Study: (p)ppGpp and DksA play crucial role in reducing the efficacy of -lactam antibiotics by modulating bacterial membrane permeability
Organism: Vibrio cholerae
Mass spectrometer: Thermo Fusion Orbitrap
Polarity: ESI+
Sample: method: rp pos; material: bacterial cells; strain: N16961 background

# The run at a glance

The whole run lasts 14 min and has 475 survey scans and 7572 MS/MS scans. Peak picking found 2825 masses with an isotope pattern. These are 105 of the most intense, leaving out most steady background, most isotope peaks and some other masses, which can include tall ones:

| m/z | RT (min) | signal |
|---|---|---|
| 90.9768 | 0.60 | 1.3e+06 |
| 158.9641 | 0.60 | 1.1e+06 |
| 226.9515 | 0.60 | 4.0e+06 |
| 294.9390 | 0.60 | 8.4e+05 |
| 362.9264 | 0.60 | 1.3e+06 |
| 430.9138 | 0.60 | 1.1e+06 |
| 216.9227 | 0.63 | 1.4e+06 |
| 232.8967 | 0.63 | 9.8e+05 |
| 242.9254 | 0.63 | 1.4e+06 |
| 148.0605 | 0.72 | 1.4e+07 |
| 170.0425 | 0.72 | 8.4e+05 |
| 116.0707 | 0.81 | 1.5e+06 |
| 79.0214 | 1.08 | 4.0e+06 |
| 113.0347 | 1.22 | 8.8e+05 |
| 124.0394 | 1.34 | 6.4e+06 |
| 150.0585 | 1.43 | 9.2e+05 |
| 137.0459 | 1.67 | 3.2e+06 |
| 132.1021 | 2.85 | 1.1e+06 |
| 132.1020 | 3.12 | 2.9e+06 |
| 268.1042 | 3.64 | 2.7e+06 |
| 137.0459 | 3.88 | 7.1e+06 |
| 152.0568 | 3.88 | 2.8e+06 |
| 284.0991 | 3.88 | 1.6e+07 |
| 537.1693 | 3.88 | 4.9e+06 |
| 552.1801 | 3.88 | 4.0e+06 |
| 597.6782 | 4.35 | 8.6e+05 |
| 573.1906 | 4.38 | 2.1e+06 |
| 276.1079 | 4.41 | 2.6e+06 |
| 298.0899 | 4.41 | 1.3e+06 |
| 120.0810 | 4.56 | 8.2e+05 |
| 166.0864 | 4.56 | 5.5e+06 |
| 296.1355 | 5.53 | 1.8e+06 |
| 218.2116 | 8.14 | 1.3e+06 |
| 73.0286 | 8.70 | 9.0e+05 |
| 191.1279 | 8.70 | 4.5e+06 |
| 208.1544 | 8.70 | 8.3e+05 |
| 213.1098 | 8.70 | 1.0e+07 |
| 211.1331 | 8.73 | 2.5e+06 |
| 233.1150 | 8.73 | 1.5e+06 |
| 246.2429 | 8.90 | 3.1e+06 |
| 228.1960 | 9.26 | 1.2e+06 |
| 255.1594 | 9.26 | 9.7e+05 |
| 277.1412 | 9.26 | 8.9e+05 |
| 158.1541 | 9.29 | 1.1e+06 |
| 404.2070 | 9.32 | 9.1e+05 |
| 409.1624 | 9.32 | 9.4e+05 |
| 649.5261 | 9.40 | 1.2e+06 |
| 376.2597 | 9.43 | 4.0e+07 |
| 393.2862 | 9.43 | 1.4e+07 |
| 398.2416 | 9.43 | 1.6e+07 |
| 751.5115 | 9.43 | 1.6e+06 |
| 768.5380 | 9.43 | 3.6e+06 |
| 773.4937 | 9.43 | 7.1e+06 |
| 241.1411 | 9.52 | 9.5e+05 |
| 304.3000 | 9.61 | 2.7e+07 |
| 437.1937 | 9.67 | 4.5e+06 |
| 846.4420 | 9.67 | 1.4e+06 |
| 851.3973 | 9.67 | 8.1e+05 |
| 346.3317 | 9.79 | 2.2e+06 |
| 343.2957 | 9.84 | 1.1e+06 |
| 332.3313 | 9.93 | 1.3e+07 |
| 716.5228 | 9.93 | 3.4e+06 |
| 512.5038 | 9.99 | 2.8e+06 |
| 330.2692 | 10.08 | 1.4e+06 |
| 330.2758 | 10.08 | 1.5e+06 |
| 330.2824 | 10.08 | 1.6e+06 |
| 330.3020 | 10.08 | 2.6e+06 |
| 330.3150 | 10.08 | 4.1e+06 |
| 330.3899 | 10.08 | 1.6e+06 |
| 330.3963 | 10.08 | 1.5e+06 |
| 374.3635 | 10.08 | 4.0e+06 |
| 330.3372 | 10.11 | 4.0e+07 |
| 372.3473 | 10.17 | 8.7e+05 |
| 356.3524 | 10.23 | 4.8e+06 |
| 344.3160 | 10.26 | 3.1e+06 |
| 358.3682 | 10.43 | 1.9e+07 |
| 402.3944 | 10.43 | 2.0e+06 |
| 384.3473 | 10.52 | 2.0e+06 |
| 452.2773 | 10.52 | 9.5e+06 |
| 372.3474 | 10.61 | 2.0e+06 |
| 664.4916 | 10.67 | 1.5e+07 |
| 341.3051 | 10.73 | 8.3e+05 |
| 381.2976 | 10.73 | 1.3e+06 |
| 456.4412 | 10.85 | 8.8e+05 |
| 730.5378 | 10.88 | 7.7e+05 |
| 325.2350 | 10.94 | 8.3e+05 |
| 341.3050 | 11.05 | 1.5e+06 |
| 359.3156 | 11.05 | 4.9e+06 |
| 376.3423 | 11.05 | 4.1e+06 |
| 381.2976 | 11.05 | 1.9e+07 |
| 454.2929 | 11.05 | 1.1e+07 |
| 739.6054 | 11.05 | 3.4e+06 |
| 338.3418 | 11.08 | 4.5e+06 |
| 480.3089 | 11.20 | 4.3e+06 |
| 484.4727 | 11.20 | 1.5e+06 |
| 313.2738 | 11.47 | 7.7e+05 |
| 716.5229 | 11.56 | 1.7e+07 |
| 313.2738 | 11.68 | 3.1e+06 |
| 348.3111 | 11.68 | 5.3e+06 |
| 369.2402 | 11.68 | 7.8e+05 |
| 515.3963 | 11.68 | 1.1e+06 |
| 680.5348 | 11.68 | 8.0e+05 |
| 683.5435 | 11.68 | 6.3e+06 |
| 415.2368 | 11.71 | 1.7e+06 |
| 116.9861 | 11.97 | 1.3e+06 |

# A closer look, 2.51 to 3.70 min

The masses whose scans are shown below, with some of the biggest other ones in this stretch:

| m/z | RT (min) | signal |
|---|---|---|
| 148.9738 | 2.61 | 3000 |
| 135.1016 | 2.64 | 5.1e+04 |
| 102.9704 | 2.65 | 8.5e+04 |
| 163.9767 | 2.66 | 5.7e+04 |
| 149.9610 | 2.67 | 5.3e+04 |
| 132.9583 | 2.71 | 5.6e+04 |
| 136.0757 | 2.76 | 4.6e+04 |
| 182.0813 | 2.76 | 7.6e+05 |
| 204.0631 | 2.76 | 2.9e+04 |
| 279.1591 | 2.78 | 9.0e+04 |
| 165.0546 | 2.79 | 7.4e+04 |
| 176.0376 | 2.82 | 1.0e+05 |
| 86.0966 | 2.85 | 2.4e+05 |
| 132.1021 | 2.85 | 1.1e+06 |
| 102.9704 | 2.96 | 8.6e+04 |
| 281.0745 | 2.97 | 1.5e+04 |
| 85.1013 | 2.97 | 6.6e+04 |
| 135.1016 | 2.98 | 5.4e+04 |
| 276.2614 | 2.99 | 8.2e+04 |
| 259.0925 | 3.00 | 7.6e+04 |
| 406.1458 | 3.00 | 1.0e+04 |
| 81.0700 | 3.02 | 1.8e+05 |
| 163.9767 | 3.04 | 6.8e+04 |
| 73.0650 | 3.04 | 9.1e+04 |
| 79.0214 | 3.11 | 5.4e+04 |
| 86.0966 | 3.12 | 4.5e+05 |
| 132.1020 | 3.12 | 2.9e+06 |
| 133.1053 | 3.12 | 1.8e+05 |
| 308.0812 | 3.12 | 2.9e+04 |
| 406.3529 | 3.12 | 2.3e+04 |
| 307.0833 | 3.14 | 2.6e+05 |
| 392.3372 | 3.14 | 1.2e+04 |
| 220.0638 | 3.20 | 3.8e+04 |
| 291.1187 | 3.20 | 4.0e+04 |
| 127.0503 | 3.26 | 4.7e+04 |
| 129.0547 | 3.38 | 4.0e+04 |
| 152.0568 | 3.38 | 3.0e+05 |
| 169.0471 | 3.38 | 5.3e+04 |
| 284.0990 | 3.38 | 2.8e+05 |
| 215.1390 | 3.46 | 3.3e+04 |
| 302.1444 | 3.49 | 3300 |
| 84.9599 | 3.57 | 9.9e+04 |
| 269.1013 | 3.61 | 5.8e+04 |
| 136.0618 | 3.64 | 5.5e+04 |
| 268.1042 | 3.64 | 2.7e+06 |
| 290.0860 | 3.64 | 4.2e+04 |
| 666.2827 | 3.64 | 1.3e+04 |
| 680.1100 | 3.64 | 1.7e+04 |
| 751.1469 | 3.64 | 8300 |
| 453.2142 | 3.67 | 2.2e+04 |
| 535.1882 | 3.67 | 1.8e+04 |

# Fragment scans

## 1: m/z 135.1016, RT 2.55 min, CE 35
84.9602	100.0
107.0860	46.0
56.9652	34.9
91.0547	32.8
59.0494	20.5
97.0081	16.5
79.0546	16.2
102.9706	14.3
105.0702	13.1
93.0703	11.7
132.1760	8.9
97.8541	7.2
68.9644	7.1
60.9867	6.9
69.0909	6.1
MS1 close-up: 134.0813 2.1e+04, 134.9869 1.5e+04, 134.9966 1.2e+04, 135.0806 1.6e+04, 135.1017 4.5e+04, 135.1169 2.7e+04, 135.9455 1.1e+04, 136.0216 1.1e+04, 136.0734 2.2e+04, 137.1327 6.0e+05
Best ion formula, uncertain: C6H15O3+. Some main peaks are unassigned, so the spectrum may be mixed. The spectrum may be mixed.

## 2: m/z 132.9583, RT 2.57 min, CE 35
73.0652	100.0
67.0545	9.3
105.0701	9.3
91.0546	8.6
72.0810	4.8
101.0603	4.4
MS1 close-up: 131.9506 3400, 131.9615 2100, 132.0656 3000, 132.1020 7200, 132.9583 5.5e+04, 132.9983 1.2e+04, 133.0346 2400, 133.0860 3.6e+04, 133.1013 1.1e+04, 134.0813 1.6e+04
No confident match or formula. The spectrum may be mixed.

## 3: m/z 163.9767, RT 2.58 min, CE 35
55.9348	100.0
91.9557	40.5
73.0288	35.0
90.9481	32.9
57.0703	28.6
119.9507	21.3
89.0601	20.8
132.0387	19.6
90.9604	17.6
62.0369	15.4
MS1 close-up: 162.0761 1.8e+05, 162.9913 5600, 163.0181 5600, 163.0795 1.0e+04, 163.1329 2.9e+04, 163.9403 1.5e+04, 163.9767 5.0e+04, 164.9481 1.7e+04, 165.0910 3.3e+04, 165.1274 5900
Reads as inorganic or metal-containing ion. Confidence 0.80.

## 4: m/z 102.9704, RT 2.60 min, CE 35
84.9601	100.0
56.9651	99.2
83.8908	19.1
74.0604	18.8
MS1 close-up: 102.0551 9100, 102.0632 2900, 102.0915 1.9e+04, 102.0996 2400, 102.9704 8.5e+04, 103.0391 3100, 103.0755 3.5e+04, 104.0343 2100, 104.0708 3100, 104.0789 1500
Reads as inorganic or metal-containing ion. A better scan would help confirm this. Confidence 0.78.

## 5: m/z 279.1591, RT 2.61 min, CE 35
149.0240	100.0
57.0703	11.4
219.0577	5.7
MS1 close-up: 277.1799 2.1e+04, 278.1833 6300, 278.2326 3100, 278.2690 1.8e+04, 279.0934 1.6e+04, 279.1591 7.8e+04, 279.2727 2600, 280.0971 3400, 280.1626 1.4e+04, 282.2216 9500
Likely Dibutyl phthalate, CCCCOC(=O)c1ccccc1C(=O)OCCCC or a close isomer (C16H22O4, [M+H]+). Confidence 0.82.
Assigned peaks:
149.0240 C8H5O3+
57.0703 C4H9+

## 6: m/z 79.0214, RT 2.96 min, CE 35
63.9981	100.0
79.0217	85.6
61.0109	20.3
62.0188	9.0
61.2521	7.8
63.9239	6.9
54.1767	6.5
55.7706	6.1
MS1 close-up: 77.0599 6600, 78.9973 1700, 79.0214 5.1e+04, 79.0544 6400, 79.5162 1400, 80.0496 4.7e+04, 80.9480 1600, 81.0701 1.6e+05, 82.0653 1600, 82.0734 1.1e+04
[M+H]+ of C2H6OS: Dimethyl sulfoxide, C[S+](C)[O-]. Confidence 0.90.
Assigned peaks:
79.0217 C2H7OS+ (precursor)
61.0109 C2H5S+ (loss of H2O)
Candidates for C2H6OS [M+H]+, with the chance of each:
Dimethyl sulfoxide, C[S+](C)[O-], p=90%
not listed, p=10%

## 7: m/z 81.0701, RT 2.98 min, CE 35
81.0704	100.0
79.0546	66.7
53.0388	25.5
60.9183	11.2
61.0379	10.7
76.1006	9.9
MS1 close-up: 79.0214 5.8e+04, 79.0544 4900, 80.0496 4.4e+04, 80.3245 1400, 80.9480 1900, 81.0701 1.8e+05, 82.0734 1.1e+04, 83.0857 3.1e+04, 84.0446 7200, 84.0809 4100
Best ion formula, uncertain: C6H9+.

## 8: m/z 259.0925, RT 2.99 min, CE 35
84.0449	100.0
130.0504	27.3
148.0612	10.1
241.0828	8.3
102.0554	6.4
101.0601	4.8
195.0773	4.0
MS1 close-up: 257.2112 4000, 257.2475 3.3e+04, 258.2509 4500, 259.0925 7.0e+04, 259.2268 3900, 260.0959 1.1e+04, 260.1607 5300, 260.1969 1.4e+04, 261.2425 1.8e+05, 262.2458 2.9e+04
[M+H-H2O]+ of C10H16N2O7; a weak lead is Glu-glu, NC(CCC(=O)O)C(=O)NC(CCC(=O)O)C(=O)O or something close to it. Confidence 0.54.
Assigned peaks:
241.0828 C10H13N2O5+ (loss of H2O)
195.0773 C9H11N2O3+ (loss of CH2O2 + H2O)
148.0612 C5H10NO4+
130.0504 C5H8NO3+
102.0554 C4H8NO2+
101.0601 C5H9O2+
84.0449 C4H6NO+

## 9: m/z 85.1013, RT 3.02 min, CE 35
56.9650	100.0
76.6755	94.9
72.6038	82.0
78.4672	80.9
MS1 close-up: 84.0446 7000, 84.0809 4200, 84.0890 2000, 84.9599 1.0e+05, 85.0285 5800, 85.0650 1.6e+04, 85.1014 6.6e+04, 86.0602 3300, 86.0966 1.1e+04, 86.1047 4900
The ion is C6H13+. A better scan would help confirm this. Some main peaks are unassigned, so the spectrum may be mixed. The spectrum may be mixed.

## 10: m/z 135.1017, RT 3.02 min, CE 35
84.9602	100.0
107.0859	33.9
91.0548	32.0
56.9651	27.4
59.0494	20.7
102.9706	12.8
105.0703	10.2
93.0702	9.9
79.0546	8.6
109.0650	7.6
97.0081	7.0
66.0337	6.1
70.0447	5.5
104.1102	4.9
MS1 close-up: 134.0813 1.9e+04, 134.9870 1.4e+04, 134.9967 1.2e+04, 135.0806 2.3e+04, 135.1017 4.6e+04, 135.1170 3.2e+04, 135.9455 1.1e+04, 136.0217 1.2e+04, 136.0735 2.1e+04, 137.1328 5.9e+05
Best ion formula, uncertain: C6H15O3+. Some main peaks are unassigned, so the spectrum may be mixed. The spectrum may be mixed.

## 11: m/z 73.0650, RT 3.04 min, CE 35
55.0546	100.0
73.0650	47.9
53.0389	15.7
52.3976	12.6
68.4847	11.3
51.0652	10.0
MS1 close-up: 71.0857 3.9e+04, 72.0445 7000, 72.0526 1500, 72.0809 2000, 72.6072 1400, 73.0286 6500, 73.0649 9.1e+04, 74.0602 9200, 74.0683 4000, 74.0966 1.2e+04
The ion is C4H9O+. Confidence 1.00.
Assigned peaks:
73.0650 C4H9O+ (precursor)
55.0546 C4H7+ (loss of H2O)
Candidates for C4H8O [M+H]+, with the chance of each:
Butanone, CCC(C)=O, p=33%
2-methylpropanal, CC(C)C=O, p=15%
Butanal, CCCC=O, p=7%
not listed, p=45%

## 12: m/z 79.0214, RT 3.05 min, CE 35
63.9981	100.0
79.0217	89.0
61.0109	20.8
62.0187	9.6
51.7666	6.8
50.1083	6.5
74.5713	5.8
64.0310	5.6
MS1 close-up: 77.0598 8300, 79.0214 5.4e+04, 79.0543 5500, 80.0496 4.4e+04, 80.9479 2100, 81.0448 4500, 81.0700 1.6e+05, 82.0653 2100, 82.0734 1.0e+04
[M+H]+ of C2H6OS: Dimethyl sulfoxide, C[S+](C)[O-]. Confidence 0.90.
Assigned peaks:
79.0217 C2H7OS+ (precursor)
61.0109 C2H5S+ (loss of H2O)
Candidates for C2H6OS [M+H]+, with the chance of each:
Dimethyl sulfoxide, C[S+](C)[O-], p=90%
not listed, p=10%

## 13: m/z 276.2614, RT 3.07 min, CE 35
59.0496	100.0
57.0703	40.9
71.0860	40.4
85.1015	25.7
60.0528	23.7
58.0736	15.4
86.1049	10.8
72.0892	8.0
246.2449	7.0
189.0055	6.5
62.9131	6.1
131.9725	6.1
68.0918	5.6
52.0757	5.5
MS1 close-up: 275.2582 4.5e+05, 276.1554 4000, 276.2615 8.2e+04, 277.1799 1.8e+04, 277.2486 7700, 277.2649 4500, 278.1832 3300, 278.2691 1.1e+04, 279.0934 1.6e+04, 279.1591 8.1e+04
C16H35O3+; most likely C16H34O3 as [M+H]+. No structure assigned. The selected precursor is its M+1 isotope peak. Confidence 0.92.

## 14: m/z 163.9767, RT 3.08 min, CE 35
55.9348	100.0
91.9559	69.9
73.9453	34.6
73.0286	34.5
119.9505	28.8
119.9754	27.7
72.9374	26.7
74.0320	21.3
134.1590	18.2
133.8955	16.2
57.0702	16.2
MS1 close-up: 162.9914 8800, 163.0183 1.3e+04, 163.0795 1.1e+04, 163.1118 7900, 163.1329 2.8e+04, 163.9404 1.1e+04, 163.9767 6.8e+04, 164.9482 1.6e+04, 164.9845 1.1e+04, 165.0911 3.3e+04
Reads as inorganic or metal-containing ion. Confidence 0.80.

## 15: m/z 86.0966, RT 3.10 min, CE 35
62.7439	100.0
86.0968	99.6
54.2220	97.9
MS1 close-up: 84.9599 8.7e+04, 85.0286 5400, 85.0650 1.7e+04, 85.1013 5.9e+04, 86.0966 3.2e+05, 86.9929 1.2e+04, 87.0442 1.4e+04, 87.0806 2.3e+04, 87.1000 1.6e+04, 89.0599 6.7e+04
The ion is C5H12N+. May be an in-source fragment.

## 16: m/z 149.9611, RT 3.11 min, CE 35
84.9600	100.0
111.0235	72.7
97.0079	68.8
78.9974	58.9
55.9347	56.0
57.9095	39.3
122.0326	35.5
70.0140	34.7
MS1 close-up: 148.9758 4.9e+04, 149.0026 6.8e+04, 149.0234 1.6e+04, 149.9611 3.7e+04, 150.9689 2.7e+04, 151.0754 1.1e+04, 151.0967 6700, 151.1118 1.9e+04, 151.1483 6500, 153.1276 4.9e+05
Reads as inorganic or metal-containing ion. A better scan would help confirm this. Confidence 0.78.

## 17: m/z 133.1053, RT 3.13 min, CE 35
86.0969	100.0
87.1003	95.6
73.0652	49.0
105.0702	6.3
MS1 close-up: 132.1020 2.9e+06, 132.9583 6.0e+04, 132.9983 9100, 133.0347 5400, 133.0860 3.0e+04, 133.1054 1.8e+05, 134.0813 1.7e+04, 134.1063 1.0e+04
C6H14NO2+; most likely C6H13NO2 as [M+H]+. No structure assigned. The selected precursor is its M+1 isotope peak. Confidence 0.92.

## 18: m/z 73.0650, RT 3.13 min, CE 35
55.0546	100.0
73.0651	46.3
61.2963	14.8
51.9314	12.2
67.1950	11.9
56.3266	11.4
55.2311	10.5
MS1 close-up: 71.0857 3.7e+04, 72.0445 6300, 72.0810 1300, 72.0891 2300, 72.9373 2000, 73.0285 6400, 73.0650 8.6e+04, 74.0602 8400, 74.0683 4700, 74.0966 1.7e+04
C4H9O+; most likely C4H8O as [M+H]+. No structure assigned. A better scan would help confirm this. Confidence 0.90.
Assigned peaks:
73.0651 C4H9O+ (precursor)
55.0546 C4H7+ (loss of H2O)
Candidates for C4H8O [M+H]+, with the chance of each:
Butanone, CCC(C)=O, p=28%
2-methylpropanal, CC(C)C=O, p=12%
Tetrahydrofuran, C1CCOC1, p=6%
3-Buten-1-ol, C=CCCO, p=5%
Cyclobutanol, OC1CCC1, p=3%
not listed, p=46%

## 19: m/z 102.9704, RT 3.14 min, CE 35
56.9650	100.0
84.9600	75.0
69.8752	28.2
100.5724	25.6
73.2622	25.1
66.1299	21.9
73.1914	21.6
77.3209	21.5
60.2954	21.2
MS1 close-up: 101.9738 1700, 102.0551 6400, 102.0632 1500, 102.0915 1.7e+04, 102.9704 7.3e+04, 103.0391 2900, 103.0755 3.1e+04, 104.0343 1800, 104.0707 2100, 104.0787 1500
Reads as inorganic or metal-containing ion. Confidence 0.80.

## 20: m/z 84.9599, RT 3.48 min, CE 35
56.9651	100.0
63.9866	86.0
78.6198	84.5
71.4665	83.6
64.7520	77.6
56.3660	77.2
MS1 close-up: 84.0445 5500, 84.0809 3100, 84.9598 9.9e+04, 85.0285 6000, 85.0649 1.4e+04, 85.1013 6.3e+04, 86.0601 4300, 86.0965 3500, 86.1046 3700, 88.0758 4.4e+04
Reads as inorganic or metal-containing ion. Confidence 0.80.

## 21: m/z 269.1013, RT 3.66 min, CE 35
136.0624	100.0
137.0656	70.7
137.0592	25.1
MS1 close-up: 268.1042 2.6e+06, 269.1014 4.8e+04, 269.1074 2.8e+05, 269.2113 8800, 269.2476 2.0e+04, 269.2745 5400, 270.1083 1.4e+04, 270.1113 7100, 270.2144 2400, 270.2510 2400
Low-mass fragments fit 136.0624 C5H6N5+. Often a marker: 136.0624 (protonated adenine); isomers are possible. The spectrum may be mixed.

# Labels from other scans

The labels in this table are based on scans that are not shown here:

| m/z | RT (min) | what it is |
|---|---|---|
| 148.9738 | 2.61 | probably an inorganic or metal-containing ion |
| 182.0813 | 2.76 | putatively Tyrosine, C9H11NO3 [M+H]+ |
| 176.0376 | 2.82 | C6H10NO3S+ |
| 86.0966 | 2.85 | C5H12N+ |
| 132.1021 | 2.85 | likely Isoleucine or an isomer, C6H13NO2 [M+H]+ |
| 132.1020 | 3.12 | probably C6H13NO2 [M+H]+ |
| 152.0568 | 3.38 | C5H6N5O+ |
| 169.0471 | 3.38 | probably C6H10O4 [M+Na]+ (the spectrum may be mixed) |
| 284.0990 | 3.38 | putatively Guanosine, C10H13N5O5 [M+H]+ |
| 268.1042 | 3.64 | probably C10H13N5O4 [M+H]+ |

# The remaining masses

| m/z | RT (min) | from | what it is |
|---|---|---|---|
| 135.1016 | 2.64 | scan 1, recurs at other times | tentatively C6H15O3+ (the spectrum may be mixed) (perhaps background, or a peak's tail) |
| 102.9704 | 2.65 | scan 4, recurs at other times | probably an inorganic or metal-containing ion (perhaps background, or a peak's tail) |
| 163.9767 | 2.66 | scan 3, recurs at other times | probably an inorganic or metal-containing ion (perhaps background, or a peak's tail) |
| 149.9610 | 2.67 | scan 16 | probably an inorganic or metal-containing ion |
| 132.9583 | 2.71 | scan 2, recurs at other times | unassigned (perhaps background, or a peak's tail) |
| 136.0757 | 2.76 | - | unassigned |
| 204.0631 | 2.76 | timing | probably [M+Na]+ of the molecule that gives 182.0813 (putatively Tyrosine) |
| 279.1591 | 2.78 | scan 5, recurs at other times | likely Dibutyl phthalate or an isomer, C16H22O4 [M+H]+, usually a lab contaminant (perhaps background, or a peak's tail) |
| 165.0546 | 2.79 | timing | probably [M+H-NH3]+ of the molecule that gives 182.0813 (putatively Tyrosine) |
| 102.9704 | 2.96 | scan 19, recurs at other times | probably an inorganic or metal-containing ion (perhaps background, or a peak's tail) |
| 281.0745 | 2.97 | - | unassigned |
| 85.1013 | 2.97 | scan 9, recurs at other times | probably C6H13+ (the spectrum may be mixed) (perhaps background, or a peak's tail) |
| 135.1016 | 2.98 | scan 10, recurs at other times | tentatively C6H15O3+ (the spectrum may be mixed) (perhaps background, or a peak's tail) |
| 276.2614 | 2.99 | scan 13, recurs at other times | perhaps an isotope peak of C16H35O3+ (perhaps background, or a peak's tail) |
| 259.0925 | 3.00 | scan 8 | tentatively Glu-glu or an isomer, C10H16N2O7 [M+H-H2O]+ |
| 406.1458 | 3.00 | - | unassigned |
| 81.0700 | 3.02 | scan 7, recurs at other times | tentatively C6H9+ (perhaps background, or a peak's tail) |
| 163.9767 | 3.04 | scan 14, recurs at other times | probably an inorganic or metal-containing ion (perhaps background, or a peak's tail) |
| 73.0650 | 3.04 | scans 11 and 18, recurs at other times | probably C4H8O [M+H]+ (perhaps background, or a peak's tail) |
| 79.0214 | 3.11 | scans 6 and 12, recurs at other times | Dimethyl sulfoxide, C2H6OS [M+H]+, usually a lab contaminant (perhaps background, or a peak's tail) |
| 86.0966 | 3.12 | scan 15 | probably C5H12N+ |
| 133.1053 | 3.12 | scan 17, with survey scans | probably an isotope peak of 132.1020 |
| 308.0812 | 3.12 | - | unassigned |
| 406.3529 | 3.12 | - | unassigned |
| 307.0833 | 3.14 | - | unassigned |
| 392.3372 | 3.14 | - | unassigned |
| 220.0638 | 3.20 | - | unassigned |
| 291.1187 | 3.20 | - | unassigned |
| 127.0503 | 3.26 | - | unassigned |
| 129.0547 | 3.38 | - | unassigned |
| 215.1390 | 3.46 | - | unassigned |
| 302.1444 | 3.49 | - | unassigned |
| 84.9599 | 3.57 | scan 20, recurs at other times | probably an inorganic or metal-containing ion (perhaps background, or a peak's tail) |
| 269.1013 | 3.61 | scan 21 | unassigned |
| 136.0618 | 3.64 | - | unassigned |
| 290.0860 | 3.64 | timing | probably [M+Na]+ of the molecule that gives 268.1042 (C10H13N5O4) |
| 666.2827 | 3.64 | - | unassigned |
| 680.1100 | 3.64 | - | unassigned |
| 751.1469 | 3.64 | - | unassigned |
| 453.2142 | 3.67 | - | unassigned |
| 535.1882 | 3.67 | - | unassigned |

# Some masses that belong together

- At 2.76 min, 3 masses probably come from one molecule, putatively Tyrosine (C9H11NO3): 182.0813 [M+H]+, 204.0631 [M+Na]+ and 165.0546 [M+H-NH3]+.
- At 3.64 min, 2 masses probably come from one molecule, C10H13N5O4: 268.1042 [M+H]+ and 290.0860 [M+Na]+.